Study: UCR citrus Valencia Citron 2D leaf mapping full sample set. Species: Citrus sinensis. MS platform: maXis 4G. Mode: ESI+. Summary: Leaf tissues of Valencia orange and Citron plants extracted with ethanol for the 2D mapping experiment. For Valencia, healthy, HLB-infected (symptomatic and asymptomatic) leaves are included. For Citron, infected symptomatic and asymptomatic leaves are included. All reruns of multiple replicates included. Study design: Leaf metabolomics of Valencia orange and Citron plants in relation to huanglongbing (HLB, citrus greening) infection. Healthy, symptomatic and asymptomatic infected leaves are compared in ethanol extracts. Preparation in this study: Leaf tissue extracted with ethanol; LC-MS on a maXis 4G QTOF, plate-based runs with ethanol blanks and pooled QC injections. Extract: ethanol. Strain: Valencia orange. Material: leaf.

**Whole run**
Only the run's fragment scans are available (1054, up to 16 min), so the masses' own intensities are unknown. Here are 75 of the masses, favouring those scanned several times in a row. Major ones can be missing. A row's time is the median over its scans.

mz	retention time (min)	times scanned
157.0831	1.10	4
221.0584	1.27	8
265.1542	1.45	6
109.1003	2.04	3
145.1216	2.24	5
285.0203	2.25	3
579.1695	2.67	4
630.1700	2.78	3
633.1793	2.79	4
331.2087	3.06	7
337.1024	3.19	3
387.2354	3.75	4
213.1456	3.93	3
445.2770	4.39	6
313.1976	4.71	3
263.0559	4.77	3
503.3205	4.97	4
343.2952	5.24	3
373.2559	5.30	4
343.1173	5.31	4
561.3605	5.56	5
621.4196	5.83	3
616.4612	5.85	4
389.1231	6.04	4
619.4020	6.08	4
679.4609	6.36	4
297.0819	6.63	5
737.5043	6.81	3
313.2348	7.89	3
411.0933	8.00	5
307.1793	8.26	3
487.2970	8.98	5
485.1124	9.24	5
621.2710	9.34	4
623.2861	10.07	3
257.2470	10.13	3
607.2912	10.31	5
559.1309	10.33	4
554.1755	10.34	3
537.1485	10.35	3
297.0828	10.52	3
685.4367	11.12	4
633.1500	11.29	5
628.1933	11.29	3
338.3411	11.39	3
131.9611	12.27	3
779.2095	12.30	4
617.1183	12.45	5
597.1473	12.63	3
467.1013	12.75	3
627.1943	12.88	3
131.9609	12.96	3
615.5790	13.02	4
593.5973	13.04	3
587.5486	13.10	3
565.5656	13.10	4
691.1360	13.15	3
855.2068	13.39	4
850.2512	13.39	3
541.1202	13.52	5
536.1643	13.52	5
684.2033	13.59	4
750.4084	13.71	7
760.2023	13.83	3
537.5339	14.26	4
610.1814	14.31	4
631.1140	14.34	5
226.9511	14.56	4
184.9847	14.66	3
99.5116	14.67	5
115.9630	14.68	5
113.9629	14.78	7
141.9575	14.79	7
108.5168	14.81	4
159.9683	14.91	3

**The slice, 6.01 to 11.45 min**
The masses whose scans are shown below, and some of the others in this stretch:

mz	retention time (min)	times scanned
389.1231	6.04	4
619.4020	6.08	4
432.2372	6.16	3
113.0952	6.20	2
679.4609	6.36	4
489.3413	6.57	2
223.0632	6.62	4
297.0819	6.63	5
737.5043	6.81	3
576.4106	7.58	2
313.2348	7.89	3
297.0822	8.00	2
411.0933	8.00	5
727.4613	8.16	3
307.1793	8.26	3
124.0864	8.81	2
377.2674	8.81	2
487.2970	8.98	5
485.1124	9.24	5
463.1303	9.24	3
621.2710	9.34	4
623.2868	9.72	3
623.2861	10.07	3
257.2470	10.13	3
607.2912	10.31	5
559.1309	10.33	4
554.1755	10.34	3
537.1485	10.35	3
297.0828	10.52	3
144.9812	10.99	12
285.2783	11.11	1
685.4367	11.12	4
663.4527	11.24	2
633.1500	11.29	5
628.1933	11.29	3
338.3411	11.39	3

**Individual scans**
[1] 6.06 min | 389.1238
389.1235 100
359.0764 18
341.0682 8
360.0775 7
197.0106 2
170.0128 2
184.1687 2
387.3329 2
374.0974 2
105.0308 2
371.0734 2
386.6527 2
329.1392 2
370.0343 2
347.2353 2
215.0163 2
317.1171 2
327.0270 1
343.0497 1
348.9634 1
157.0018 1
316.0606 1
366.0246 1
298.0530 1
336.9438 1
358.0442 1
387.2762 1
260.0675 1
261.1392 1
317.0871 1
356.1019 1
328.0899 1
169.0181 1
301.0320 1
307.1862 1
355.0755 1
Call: Ion C20H21O8+, likely [M+H]+ of C20H20O8; structure open.

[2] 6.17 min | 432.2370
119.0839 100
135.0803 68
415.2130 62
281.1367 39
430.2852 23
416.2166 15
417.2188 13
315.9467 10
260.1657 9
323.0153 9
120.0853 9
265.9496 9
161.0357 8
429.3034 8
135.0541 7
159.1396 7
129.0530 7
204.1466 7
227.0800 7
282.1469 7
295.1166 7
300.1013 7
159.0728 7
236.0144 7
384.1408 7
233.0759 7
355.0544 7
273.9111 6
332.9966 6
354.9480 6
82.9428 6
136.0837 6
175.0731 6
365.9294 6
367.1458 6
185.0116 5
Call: Composition C24H34NO6+; not identified further. A better scan would help confirm this.
Fragment ions:
- 415.2130 C24H31O6+ (NH3 lost)
- 295.1166 C15H19O6+ (C9H15N lost)
- 282.1469 C18H20NO2+ (C6H14O4 lost)
- 281.1367 C15H21O5+ (C9H13NO lost)
- 260.1657 C16H22NO2+ (C8H12O4 lost)
- 135.0803 C9H11O+
- 129.0530 C6H9O3+
- 119.0839 C9H11+

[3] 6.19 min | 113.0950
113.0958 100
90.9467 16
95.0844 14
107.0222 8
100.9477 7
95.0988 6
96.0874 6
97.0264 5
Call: Composition C7H13O+; not identified further. A better scan would help confirm this.

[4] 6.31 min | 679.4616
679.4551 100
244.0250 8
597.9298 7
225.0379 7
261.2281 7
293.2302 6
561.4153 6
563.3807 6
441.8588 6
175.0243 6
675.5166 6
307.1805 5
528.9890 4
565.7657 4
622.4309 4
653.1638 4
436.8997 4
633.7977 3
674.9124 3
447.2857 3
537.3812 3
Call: Best ion formula, uncertain: C33H68NaO12+. This ion alone may not settle the call.

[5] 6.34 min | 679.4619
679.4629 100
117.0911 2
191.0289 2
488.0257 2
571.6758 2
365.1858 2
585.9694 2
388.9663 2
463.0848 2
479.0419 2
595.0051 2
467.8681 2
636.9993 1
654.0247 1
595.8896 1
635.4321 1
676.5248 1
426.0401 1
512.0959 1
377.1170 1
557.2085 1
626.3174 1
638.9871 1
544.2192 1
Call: Best ion formula, uncertain: C33H68NaO12+. This ion alone may not settle the call.

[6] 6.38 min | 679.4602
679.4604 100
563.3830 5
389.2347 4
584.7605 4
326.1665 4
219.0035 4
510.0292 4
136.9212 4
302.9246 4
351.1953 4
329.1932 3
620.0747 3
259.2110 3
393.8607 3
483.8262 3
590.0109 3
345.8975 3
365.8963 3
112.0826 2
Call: Best ion formula, uncertain: C33H68NaO12+. This ion alone may not settle the call.

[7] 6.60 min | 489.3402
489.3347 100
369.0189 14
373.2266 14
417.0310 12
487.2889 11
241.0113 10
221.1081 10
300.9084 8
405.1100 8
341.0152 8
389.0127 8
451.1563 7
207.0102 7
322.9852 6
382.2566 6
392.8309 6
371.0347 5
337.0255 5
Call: Best ion formula, uncertain: C24H50NaO8+. This ion alone may not settle the call.

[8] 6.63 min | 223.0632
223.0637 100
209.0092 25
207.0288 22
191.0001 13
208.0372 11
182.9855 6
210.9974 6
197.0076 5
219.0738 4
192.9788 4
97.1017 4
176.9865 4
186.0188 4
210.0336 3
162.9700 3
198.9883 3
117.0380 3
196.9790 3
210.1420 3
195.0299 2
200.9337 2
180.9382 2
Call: Reads as siloxane background ion. A better scan would help confirm this.

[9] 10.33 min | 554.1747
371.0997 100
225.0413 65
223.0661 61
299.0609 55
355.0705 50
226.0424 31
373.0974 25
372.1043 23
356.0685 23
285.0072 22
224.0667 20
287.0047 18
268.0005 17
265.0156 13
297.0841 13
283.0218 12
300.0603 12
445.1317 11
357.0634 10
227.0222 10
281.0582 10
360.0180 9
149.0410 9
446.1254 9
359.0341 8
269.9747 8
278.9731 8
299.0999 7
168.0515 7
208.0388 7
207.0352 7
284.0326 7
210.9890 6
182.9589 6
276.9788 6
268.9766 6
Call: Reads as siloxane background ion.

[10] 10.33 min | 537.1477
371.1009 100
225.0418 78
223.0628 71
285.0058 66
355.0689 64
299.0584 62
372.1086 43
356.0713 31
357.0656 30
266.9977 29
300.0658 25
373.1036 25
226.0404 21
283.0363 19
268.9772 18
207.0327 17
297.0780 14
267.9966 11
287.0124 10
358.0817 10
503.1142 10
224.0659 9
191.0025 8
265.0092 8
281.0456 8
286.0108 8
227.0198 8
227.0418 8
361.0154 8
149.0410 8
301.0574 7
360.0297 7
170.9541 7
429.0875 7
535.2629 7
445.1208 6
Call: Reads as siloxane background ion.

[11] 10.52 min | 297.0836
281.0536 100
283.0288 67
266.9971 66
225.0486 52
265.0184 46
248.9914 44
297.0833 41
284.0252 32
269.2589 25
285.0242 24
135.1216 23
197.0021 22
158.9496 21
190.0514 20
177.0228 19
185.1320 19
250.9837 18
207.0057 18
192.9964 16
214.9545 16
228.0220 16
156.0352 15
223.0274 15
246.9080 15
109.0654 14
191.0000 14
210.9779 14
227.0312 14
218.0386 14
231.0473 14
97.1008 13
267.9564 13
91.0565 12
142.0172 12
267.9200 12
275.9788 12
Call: Reads as siloxane background ion. A better scan would help confirm this.

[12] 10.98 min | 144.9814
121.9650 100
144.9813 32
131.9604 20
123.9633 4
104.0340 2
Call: Best ion formula, uncertain: C2H7ClO3P+. A better scan would help confirm this. Much of the strong signal is not assigned to this ion.

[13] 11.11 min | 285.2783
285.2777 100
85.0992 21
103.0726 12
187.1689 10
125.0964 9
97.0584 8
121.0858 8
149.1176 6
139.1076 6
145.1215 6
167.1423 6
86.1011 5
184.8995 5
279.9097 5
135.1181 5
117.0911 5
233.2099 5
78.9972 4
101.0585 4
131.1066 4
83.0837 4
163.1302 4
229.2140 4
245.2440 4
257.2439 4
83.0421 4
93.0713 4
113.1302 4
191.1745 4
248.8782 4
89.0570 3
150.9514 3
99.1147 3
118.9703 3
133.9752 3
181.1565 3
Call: Composition C18H37O2+; not identified further.

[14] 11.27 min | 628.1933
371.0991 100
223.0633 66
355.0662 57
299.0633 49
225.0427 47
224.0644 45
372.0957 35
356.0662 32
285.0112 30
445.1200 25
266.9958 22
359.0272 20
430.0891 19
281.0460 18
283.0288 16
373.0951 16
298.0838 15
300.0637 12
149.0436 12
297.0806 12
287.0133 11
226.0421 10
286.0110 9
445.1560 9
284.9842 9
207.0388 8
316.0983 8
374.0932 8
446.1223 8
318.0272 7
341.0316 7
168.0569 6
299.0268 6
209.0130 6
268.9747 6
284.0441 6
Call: Reads as siloxane background ion.

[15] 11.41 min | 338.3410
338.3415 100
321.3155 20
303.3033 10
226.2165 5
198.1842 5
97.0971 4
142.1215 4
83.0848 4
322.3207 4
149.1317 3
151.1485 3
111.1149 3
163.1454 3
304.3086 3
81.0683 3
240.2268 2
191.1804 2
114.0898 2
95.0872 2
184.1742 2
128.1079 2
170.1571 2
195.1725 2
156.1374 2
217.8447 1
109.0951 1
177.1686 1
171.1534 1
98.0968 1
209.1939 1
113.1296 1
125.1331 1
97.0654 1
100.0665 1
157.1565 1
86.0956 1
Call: A weak lead: FA 22:1 amide, C22H43NO, [M+H]+.
Fragment ions:
- 338.3415 precursor
- 321.3155 C22H41O+ (NH3 lost)
- 303.3033 C22H39+ (H2O + NH3 lost)
- 226.2165 C14H28NO+ (C8H16 lost)
- 198.1842 C12H24NO+ (C10H20 lost)
- 195.1725 C13H23O+ (C9H21N lost)
- 156.1374 C9H18NO+ (C13H26 lost)
- 151.1485 C11H19+ (C11H25NO lost)
- 149.1317 C11H17+
- 142.1215 C8H16NO+ (C14H28 lost)
- 128.1079 C7H14NO+
- 125.1331 C9H17+
- 114.0898 C6H12NO+
- 98.0968 C6H12N+
- 97.0654 C6H9O+
- 86.0956 C5H12N+
- 83.0848 C6H11+

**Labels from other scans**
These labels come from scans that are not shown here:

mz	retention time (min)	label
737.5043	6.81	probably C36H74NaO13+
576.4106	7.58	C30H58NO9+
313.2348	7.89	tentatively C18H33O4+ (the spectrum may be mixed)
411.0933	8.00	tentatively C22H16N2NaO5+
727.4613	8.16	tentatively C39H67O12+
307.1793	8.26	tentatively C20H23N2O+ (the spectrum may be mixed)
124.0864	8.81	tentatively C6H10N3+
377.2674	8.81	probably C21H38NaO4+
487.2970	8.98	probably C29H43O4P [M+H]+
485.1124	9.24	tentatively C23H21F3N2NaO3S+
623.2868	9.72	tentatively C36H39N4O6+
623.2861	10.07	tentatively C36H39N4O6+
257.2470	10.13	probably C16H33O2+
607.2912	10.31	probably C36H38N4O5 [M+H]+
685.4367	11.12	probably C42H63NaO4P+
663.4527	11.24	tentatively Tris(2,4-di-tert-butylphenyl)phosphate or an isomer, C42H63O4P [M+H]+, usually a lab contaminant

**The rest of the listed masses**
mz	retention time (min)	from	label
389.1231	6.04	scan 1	probably C20H20O8 [M+H]+
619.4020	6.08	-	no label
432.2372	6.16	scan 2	probably C24H34NO6+
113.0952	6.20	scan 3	probably C7H13O+
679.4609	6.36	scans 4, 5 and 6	tentatively C33H68NaO12+
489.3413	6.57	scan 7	tentatively C24H50NaO8+
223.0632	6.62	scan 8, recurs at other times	probably a siloxane background ion (perhaps background, or a peak's tail)
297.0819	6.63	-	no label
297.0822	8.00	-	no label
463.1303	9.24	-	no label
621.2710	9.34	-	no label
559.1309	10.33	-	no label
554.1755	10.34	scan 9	probably a siloxane background ion
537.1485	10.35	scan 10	probably a siloxane background ion
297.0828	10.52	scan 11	probably a siloxane background ion
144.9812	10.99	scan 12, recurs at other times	tentatively C2H7ClO3P+ (the spectrum may be mixed) (perhaps background, or a peak's tail)
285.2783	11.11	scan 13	probably C18H37O2+
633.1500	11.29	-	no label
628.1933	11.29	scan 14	probably a siloxane background ion
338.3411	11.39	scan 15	tentatively FA 22:1 amide, C22H43NO [M+H]+, usually a lab contaminant